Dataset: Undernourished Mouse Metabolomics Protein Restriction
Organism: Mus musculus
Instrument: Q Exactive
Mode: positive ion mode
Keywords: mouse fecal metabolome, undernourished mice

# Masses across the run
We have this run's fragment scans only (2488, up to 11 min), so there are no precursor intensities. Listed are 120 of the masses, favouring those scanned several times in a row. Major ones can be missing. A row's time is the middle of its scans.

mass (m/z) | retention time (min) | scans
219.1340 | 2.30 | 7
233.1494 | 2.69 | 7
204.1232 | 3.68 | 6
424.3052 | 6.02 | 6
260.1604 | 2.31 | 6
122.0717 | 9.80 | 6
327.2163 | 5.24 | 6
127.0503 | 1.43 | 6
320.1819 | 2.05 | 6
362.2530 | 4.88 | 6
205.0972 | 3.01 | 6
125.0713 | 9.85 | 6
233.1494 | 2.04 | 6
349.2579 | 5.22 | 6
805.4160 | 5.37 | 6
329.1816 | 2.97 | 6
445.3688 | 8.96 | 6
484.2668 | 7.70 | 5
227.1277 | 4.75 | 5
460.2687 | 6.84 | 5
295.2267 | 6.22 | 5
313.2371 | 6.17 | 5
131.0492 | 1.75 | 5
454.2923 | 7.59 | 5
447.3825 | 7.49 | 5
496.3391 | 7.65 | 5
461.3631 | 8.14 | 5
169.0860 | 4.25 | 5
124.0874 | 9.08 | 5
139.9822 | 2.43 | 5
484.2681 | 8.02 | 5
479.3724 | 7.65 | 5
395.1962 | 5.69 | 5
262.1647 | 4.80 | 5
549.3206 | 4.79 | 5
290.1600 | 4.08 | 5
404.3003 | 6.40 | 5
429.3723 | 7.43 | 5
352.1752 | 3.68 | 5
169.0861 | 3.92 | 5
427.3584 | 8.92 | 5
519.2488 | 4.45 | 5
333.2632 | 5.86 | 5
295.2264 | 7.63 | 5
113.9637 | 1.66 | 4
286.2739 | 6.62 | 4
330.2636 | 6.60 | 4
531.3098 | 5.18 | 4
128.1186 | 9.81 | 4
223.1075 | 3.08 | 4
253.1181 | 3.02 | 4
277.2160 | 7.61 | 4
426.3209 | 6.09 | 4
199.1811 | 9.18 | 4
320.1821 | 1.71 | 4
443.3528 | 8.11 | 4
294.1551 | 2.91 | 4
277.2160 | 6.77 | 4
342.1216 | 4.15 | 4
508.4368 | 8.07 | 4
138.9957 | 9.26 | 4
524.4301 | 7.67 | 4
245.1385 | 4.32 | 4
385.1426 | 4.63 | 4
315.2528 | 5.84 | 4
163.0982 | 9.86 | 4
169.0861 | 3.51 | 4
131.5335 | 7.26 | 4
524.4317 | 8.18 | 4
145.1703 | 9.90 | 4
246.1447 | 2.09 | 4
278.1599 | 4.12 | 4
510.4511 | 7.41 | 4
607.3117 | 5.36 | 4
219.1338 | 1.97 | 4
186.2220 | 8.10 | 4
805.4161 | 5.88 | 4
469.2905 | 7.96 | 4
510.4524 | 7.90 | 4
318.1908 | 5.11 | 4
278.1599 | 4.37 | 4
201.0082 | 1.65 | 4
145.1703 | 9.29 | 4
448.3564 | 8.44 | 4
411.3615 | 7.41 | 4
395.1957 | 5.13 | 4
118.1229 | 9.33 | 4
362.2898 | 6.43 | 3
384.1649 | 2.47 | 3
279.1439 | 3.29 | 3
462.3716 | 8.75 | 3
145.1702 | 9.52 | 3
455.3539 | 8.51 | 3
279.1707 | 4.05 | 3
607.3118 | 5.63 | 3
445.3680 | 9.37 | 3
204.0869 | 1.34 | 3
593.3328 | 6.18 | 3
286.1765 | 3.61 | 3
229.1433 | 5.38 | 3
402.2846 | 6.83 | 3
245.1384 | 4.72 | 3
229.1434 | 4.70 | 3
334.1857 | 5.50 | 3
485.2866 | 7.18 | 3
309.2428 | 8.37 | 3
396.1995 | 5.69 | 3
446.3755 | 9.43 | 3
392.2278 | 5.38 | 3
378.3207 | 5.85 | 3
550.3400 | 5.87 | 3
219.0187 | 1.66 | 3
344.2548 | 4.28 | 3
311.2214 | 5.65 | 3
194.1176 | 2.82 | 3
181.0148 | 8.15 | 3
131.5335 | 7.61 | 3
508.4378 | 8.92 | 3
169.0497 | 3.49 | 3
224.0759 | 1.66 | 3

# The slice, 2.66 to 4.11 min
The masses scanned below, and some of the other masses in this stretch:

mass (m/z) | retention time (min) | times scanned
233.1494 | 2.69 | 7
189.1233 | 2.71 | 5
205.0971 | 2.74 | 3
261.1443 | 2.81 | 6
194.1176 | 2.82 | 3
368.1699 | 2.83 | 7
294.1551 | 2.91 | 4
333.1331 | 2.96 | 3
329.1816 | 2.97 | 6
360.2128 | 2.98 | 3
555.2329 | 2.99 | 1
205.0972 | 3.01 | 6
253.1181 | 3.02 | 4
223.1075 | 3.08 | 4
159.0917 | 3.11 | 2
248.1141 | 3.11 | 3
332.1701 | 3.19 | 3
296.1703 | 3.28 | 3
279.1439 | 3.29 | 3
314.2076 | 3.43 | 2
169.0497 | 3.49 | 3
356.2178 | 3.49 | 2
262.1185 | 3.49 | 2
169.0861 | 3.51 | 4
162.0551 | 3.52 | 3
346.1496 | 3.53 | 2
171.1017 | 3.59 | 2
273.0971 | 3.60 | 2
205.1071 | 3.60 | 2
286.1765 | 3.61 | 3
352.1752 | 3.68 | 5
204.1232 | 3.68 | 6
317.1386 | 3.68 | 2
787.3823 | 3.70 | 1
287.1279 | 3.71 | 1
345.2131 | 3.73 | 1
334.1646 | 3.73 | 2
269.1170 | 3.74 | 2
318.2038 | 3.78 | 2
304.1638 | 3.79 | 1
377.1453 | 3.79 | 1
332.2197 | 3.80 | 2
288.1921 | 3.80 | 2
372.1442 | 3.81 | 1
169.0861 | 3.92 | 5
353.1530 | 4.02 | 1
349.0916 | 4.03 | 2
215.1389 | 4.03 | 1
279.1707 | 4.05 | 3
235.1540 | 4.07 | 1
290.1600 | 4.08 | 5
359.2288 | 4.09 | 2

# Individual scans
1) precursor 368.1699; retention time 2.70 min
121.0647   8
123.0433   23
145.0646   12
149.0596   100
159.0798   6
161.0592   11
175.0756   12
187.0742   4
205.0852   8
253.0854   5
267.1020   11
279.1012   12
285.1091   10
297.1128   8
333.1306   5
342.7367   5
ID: Ion C18H26NO7+, likely [M+NH4]+ of C18H22O7; structure open.
Annotated peaks: m/z 121.0647 C8H9O+; m/z 123.0433 C7H7O2+; m/z 145.0646 C10H9O+; m/z 149.0596 C9H9O2+; m/z 159.0798 C11H11O+; m/z 161.0592 C10H9O2+; m/z 175.0756 C11H11O2+; m/z 187.0742 C12H11O2+; m/z 205.0852 C12H13O3+; m/z 253.0854 C16H13O3+; m/z 267.1020 C17H15O3+; m/z 279.1012 C18H15O3+; m/z 297.1128 C18H17O4+

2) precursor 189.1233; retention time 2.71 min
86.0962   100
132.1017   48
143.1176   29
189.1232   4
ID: Ion C8H17N2O3+, likely [M+H]+ of C8H16N2O3; structure open. Likely class: Carboxylic acids and derivatives.
Annotated peaks: m/z 86.0962 C5H12N+; m/z 132.1017 C6H14NO2+ (loss of C2H3NO); m/z 143.1176 C7H15N2O+ (loss of CH2O2); m/z 189.1232 C8H17N2O3+ (precursor)
Possible structures for C8H16N2O3 [M+H]+ (probability): Gly-Ile, CCC(C)C(NC(=O)CN)C(=O)O 0.16; Gly-Leu, CC(C)CC(NC(=O)CN)C(=O)O 0.12; something else 0.72

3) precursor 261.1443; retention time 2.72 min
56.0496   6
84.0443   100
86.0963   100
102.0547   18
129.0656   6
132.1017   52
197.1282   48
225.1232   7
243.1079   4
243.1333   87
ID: Ion C11H21N2O5+, likely [M+H]+ of C11H20N2O5; structure open. Likely class: Carboxylic acids and derivatives.
Annotated peaks: m/z 56.0496 C3H6N+; m/z 84.0443 C4H6NO+; m/z 86.0963 C5H12N+; m/z 102.0547 C4H8NO2+; m/z 129.0656 C5H9N2O2+; m/z 132.1017 C6H14NO2+; m/z 197.1282 C10H17N2O2+ (loss of CH2O2 + H2O); m/z 225.1232 C11H17N2O3+ (loss of 2 H2O); m/z 243.1333 C11H19N2O4+ (loss of H2O)
Possible structures for C11H20N2O5 [M+H]+ (probability): glutamylisoleucine, CCC(C)C(NC(=O)C(N)CCC(=O)O)C(=O)O 0.43; Glu-Leu, CC(C)CC(NC(=O)C(N)CCC(=O)O)C(=O)O 0.03; gamma-Glu-Ile, CCC(C)C(NC(=O)CCC(N)C(=O)O)C(=O)O 0.03; something else 0.51

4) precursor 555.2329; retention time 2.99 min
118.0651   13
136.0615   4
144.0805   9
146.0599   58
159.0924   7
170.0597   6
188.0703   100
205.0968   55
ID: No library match. Formula: undetermined. Small ions: 144.0805 C10H10N+, 118.0651 C8H8N+.

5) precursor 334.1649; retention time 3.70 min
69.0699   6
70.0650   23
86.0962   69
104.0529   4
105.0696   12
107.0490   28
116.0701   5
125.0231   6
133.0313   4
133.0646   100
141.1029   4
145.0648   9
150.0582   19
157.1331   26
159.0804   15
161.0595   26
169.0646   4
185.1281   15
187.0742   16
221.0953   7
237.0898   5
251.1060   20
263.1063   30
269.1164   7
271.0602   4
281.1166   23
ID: Ion formula C18H24NO5+; adduct and structure open.
Annotated peaks: m/z 69.0699 C5H9+; m/z 105.0696 C8H9+; m/z 107.0490 C7H7O+; m/z 125.0231 C6H5O3+; m/z 133.0646 C9H9O+; m/z 145.0648 C10H9O+; m/z 159.0804 C11H11O+; m/z 161.0595 C10H9O2+; m/z 169.0646 C12H9O+; m/z 187.0742 C12H11O2+; m/z 221.0953 C16H13O+; m/z 237.0898 C16H13O2+; m/z 251.1060 C17H15O2+; m/z 263.1063 C18H15O2+; m/z 269.1164 C17H17O3+; m/z 281.1166 C18H17O3+ (loss of 2 H2O + NH3)

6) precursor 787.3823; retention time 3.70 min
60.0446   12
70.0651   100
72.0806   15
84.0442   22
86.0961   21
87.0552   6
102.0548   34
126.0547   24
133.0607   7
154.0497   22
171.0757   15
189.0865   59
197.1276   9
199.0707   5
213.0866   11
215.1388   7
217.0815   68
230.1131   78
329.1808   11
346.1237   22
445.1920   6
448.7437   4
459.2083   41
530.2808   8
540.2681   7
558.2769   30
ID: Ion C33H55N8O14+, likely [M+H]+ of C33H54N8O14; structure open. Likely class: Carboxylic acids and derivatives.
Annotated peaks: m/z 60.0446 C2H6NO+; m/z 70.0651 C4H8N+; m/z 72.0806 C4H10N+; m/z 84.0442 C4H6NO+; m/z 86.0961 C5H12N+; m/z 87.0552 C3H7N2O+; m/z 102.0548 C4H8NO2+; m/z 126.0547 C6H8NO2+; m/z 133.0607 C4H9N2O3+; m/z 154.0497 C7H8NO3+; m/z 171.0757 C7H11N2O3+; m/z 189.0865 C7H13N2O4+; m/z 197.1276 C10H17N2O2+; m/z 199.0707 C8H11N2O4+; m/z 213.0866 C9H13N2O4+; m/z 215.1388 C10H19N2O3+; m/z 217.0815 C8H13N2O5+; m/z 230.1131 C9H16N3O4+; m/z 540.2681 C24H38N5O9+
Possible structures for C33H54N8O14 [M+H]+ (probability): CCC(C)C(NC(=O)C(CCC(=O)O)NC(=O)C(CCC(=O)O)NC(=O)C(N)CO)C(=O)NC(C(=O)N1CCCC1C(=O)NC(CC(N)=O)C(=O)O)C(C)C (in silico) 0.11; something else 0.89

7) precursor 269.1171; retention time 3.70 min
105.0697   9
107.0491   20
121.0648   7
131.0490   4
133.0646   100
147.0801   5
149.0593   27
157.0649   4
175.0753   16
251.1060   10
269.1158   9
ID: Level 3: related to the [M+H]+ ion of Equol, Oc1ccc(C2COc3cc(O)ccc3C2)cc1, with +C2H2 (+26.0157 Da). Likely C17H16O3, observed as [M+H]+. Suggests C2H2 more (two carbons and a double bond). The formula is firmer than the structure.
Annotated peaks: m/z 105.0697 C8H9+; m/z 107.0491 C7H7O+; m/z 121.0648 C8H9O+; m/z 131.0490 C9H7O+; m/z 133.0646 C9H9O+; m/z 147.0801 C10H11O+; m/z 149.0593 C9H9O2+; m/z 157.0649 C11H9O+; m/z 175.0753 C11H11O2+ (loss of C6H6O); m/z 269.1158 C17H17O3+ (precursor)

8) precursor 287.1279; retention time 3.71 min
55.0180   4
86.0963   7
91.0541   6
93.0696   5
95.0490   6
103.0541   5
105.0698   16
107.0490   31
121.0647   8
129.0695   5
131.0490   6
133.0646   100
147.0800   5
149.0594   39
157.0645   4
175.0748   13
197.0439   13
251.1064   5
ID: Ion C17H19O4+, likely [M+H]+ of C17H18O4; structure open.
Annotated peaks: m/z 55.0180 C3H3O+; m/z 91.0541 C7H7+; m/z 93.0696 C7H9+; m/z 95.0490 C6H7O+; m/z 103.0541 C8H7+; m/z 105.0698 C8H9+; m/z 107.0490 C7H7O+; m/z 121.0647 C8H9O+; m/z 129.0695 C10H9+; m/z 131.0490 C9H7O+; m/z 133.0646 C9H9O+; m/z 147.0800 C10H11O+; m/z 149.0594 C9H9O2+; m/z 157.0645 C11H9O+; m/z 175.0748 C11H11O2+; m/z 251.1064 C17H15O2+ (loss of 2 H2O)
Possible structures for C17H18O4 [M+H]+ (probability): 1-[2-(2-hydroxy-3-phenoxypropoxy)phenyl]ethanone, CC(=O)c1ccccc1OCC(O)COc1ccccc1 0.20; something else 0.80

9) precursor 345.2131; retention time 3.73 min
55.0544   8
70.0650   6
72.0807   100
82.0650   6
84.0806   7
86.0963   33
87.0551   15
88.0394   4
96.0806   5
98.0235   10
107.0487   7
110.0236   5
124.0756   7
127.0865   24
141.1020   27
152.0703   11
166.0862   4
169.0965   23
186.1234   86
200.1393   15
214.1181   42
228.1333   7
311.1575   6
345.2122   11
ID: Ion C15H29N4O5+, likely [M+H]+ of C15H28N4O5; structure open.
Annotated peaks: m/z 55.0544 C4H7+; m/z 70.0650 C4H8N+; m/z 72.0807 C4H10N+; m/z 82.0650 C5H8N+; m/z 84.0806 C5H10N+; m/z 86.0963 C5H12N+; m/z 87.0551 C3H7N2O+; m/z 88.0394 C3H6NO2+; m/z 96.0806 C6H10N+; m/z 98.0235 C4H4NO2+; m/z 107.0487 C7H7O+; m/z 110.0236 C5H4NO2+; m/z 124.0756 C7H10NO+; m/z 127.0865 C6H11N2O+; m/z 141.1020 C7H13N2O+; m/z 152.0703 C8H10NO2+; m/z 166.0862 C9H12NO2+; m/z 169.0965 C8H13N2O2+; m/z 186.1234 C8H16N3O2+; m/z 200.1393 C9H18N3O2+; m/z 214.1181 C9H16N3O3+; m/z 228.1333 C10H18N3O3+; m/z 345.2122 C15H29N4O5+ (precursor)
Possible structures for C15H28N4O5 [M+H]+ (probability): Asn-Val-Ile, CCC(C)C(NC(=O)C(NC(=O)C(N)CC(N)=O)C(C)C)C(=O)O 0.11; Asn-Val-Leu, CC(C)CC(NC(=O)C(NC(=O)C(N)CC(N)=O)C(C)C)C(=O)O 0.05; something else 0.84

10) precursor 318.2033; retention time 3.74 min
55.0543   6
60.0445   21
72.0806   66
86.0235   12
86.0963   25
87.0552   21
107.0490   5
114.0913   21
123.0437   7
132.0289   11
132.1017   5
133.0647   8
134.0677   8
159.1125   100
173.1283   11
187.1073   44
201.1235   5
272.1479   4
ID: Ion C14H28N3O5+, likely [M+H]+ of C14H27N3O5; structure open. Likely class: Carboxylic acids and derivatives.
Annotated peaks: m/z 55.0543 C4H7+; m/z 60.0445 C2H6NO+; m/z 72.0806 C4H10N+; m/z 86.0235 C3H4NO2+; m/z 86.0963 C5H12N+; m/z 87.0552 C3H7N2O+; m/z 107.0490 C7H7O+; m/z 114.0913 C6H12NO+; m/z 123.0437 C7H7O2+; m/z 132.0289 C4H6NO4+; m/z 132.1017 C6H14NO2+; m/z 133.0647 C9H9O+; m/z 159.1125 C7H15N2O2+; m/z 173.1283 C8H17N2O2+; m/z 187.1073 C8H15N2O3+; m/z 201.1235 C9H17N2O3+; m/z 272.1479 C13H22NO5+ (loss of CH6N2)
Possible structures for C14H27N3O5 [M+H]+ (probability): Ser-Val-Leu, CC(C)CC(NC(=O)C(NC(=O)C(N)CO)C(C)C)C(=O)O 0.14; Ser-Val-Ile, CCC(C)C(NC(=O)C(NC(=O)C(N)CO)C(C)C)C(=O)O 0.12; something else 0.74

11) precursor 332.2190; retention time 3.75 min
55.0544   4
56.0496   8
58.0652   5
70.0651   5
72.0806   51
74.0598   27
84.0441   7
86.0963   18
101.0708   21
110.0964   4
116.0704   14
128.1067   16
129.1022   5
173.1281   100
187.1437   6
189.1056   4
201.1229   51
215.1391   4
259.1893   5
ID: Ion C15H30N3O5+, likely [M+H]+ of C15H29N3O5; structure open.
Annotated peaks: m/z 55.0544 C4H7+; m/z 56.0496 C3H6N+; m/z 58.0652 C3H8N+; m/z 70.0651 C4H8N+; m/z 72.0806 C4H10N+; m/z 74.0598 C3H8NO+; m/z 84.0441 C4H6NO+; m/z 86.0963 C5H12N+; m/z 101.0708 C4H9N2O+; m/z 110.0964 C7H12N+; m/z 116.0704 C5H10NO2+; m/z 128.1067 C7H14NO+; m/z 129.1022 C6H13N2O+; m/z 173.1281 C8H17N2O2+; m/z 187.1437 C9H19N2O2+; m/z 201.1229 C9H17N2O3+; m/z 215.1391 C10H19N2O3+; m/z 259.1893 C14H27O4+ (loss of CH3N3O)
Possible structures for C15H29N3O5 [M+H]+ (probability): Thr-Val-Ile, CCC(C)C(NC(=O)C(NC(=O)C(N)C(C)O)C(C)C)C(=O)O 0.21; Thr-Val-Leu, CC(C)CC(NC(=O)C(NC(=O)C(N)C(C)O)C(C)C)C(=O)O 0.17; something else 0.62

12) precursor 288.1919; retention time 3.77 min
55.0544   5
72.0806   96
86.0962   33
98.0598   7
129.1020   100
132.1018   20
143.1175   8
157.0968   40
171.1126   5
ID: Ion C13H26N3O4+, likely [M+H]+ of C13H25N3O4; structure open. Likely class: Carboxylic acids and derivatives.
Annotated peaks: m/z 55.0544 C4H7+; m/z 72.0806 C4H10N+; m/z 86.0962 C5H12N+; m/z 98.0598 C5H8NO+; m/z 129.1020 C6H13N2O+; m/z 132.1018 C6H14NO2+; m/z 143.1175 C7H15N2O+; m/z 157.0968 C7H13N2O2+; m/z 171.1126 C8H15N2O2+
Possible structures for C13H25N3O4 [M+H]+ (probability): Gly-Val-Leu, CC(C)CC(NC(=O)C(NC(=O)CN)C(C)C)C(=O)O 0.32; Gly-Val-Ile, CCC(C)C(NC(=O)C(NC(=O)CN)C(C)C)C(=O)O 0.07; something else 0.61

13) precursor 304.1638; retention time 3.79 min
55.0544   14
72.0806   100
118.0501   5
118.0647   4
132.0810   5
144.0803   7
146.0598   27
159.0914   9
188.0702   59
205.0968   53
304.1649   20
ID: C16H21N3O3, [M+H]+: Val-trp or an isomer (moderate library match). OC(=O)C(Cc1c[nH]c2ccccc12)NC(=O)C(N)C(C)C. Compound class: Organic acids and derivatives > Carboxylic acids and derivatives.
Annotated peaks: m/z 55.0544 C4H7+; m/z 72.0806 C4H10N+; m/z 132.0810 C9H10N+; m/z 144.0803 C10H10N+; m/z 146.0598 C9H8NO+; m/z 159.0914 C10H11N2+; m/z 188.0702 C11H10NO2+; m/z 205.0968 C11H13N2O2+ (loss of C5H9NO); m/z 304.1649 C16H22N3O3+ (precursor)

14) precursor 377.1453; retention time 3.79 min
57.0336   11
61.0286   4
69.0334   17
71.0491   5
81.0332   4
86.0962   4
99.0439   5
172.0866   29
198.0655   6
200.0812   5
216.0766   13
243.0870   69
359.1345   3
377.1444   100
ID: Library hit: Riboflavin; C17H20N4O6; [M+H]+; Cc1cc2nc3c(O)nc(=O)nc-3n(CC(O)C(O)C(O)CO)c2cc1C.
Annotated peaks: m/z 57.0336 C3H5O+; m/z 61.0286 C2H5O2+; m/z 69.0334 C4H5O+; m/z 71.0491 C4H7O+; m/z 81.0332 C5H5O+; m/z 99.0439 C5H7O2+; m/z 172.0866 C10H10N3+; m/z 198.0655 C11H8N3O+; m/z 200.0812 C11H10N3O+; m/z 216.0766 C11H10N3O2+; m/z 359.1345 C17H19N4O5+ (loss of H2O); m/z 377.1444 C17H21N4O6+ (precursor)

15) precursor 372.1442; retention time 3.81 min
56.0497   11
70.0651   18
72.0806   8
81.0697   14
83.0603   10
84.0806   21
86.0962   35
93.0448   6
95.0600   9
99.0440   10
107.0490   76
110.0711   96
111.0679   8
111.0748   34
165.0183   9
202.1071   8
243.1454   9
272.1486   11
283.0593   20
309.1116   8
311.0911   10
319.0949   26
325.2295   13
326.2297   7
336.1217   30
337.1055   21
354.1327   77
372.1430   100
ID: Ion C20H22NO6+, likely [M+H]+ of C20H21NO6; structure open.
Annotated peaks: m/z 56.0497 C3H6N+; m/z 70.0651 C4H8N+; m/z 72.0806 C4H10N+; m/z 81.0697 C6H9+; m/z 84.0806 C5H10N+; m/z 86.0962 C5H12N+; m/z 99.0440 C5H7O2+; m/z 107.0490 C7H7O+; m/z 165.0183 C8H5O4+; m/z 202.1071 C9H16NO4+; m/z 283.0593 C16H11O5+ (loss of C4H11NO); m/z 309.1116 C19H17O4+ (loss of CH5NO2); m/z 311.0911 C18H15O5+ (loss of C2H7NO); m/z 319.0949 C20H15O4+ (loss of 2 H2O + NH3); m/z 336.1217 C20H18NO4+ (loss of 2 H2O); m/z 337.1055 C20H17O5+ (loss of H2O + NH3); m/z 354.1327 C20H20NO5+ (loss of H2O); m/z 372.1430 C20H22NO6+ (precursor)
Possible structures for C20H21NO6 [M+H]+ (probability): O=C1c2c(cc(O)c(C3CCCCN3)c2O)OC(c2ccc(O)cc2)C1O (in silico) 0.18; something else 0.82

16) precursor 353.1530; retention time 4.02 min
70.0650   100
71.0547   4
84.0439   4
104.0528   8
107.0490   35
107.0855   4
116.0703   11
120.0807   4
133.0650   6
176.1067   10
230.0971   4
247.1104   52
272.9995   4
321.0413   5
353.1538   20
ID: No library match. Candidate ion formulas, none certain: C17H25N2O4S+ 0.41. Small ions: 116.0703 C5H10NO2+, 107.0490 C7H7O+, 70.0650 C4H8N+.

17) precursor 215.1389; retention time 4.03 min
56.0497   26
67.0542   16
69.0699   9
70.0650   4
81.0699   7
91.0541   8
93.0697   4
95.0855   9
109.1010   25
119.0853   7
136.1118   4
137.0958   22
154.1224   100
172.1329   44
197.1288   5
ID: Likely Dethiobiotin, CC1NC(=O)NC1CCCCCC(=O)O (C10H18N2O3, [M+H]+).
Annotated peaks: m/z 56.0497 C3H6N+; m/z 67.0542 C5H7+; m/z 69.0699 C5H9+; m/z 70.0650 C4H8N+; m/z 81.0699 C6H9+; m/z 91.0541 C7H7+; m/z 93.0697 C7H9+; m/z 95.0855 C7H11+; m/z 109.1010 C8H13+; m/z 119.0853 C9H11+; m/z 136.1118 C9H14N+ (loss of CH5NO3); m/z 137.0958 C9H13O+ (loss of CH6N2O2); m/z 154.1224 C9H16NO+ (loss of CH3NO2); m/z 172.1329 C9H18NO2+ (loss of HNCO); m/z 197.1288 C10H17N2O2+ (loss of H2O)
Possible structures for C10H18N2O3 [M+H]+ (probability): Dethiobiotin, CC1NC(=O)NC1CCCCCC(=O)O 0.77; something else 0.23

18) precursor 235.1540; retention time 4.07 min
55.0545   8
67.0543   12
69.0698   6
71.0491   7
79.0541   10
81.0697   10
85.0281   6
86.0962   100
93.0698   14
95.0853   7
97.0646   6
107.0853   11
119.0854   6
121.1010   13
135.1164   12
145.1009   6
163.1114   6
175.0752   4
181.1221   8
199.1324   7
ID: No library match. Formula: undetermined. Small ions: 86.0962 C5H12N+, 71.0491 C4H7O+, 69.0698 C5H9+, 55.0545 C4H7+.

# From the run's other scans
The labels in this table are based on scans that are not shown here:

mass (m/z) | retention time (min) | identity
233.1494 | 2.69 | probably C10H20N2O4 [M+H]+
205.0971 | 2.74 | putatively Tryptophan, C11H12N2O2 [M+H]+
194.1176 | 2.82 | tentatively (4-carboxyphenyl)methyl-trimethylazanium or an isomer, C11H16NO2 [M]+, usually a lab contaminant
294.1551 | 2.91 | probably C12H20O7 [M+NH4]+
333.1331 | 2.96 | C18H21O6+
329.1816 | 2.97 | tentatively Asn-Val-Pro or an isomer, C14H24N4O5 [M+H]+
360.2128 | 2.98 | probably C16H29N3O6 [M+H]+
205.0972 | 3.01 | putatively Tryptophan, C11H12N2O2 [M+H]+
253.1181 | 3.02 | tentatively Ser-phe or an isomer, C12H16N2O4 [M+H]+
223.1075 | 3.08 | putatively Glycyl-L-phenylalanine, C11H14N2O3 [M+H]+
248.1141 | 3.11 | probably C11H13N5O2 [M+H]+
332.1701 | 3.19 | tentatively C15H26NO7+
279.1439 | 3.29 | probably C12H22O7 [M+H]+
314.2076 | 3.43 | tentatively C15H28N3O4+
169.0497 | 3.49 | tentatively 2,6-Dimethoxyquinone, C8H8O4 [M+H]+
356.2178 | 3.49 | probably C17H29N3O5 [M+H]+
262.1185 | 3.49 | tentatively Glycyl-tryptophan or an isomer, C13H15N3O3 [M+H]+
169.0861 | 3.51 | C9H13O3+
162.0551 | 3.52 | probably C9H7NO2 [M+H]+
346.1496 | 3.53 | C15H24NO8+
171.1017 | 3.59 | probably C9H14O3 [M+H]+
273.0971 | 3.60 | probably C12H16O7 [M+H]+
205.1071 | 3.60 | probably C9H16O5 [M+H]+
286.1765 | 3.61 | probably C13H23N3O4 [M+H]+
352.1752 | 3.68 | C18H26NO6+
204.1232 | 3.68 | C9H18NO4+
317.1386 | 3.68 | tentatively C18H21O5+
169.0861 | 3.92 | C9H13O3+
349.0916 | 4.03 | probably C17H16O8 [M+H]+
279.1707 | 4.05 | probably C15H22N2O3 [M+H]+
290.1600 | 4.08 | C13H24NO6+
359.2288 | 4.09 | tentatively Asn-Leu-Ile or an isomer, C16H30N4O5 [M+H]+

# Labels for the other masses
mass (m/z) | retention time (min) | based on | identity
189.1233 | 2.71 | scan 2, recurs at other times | probably C8H16N2O3 [M+H]+ (perhaps background, or a peak's tail)
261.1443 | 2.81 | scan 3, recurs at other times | probably C11H20N2O5 [M+H]+ (perhaps background, or a peak's tail)
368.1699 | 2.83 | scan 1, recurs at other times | probably C18H22O7 [M+NH4]+ (perhaps background, or a peak's tail)
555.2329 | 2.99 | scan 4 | no label
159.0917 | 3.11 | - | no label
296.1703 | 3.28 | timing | probably [M+NH4]+ of the molecule that gives 279.1439 (C12H22O7)
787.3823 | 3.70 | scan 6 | probably C33H54N8O14 [M+H]+
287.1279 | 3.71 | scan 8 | probably C17H18O4 [M+H]+
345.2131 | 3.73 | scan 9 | probably C15H28N4O5 [M+H]+
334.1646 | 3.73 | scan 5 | C18H24NO5+
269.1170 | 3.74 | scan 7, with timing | probably [M+H-H2O]+ of the molecule that gives 287.1279 (C17H18O4)
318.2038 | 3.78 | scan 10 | probably C14H27N3O5 [M+H]+
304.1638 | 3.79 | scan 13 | tentatively Val-trp or an isomer, C16H21N3O3 [M+H]+
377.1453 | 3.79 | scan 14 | putatively Riboflavin, C17H20N4O6 [M+H]+
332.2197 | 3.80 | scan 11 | probably C15H29N3O5 [M+H]+
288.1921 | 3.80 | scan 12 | probably C13H25N3O4 [M+H]+
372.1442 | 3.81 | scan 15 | probably C20H21NO6 [M+H]+
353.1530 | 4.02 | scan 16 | no label
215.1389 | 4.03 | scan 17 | likely Dethiobiotin, C10H18N2O3 [M+H]+
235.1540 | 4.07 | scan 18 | no label

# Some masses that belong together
- At 3.29 min, 2 masses probably come from one molecule, C12H22O7: 279.1439 [M+H]+ and 296.1703 [M+NH4]+.
- At 3.71 min, 2 masses probably come from one molecule, C17H18O4: 287.1279 [M+H]+ and 269.1170 [M+H-H2O]+.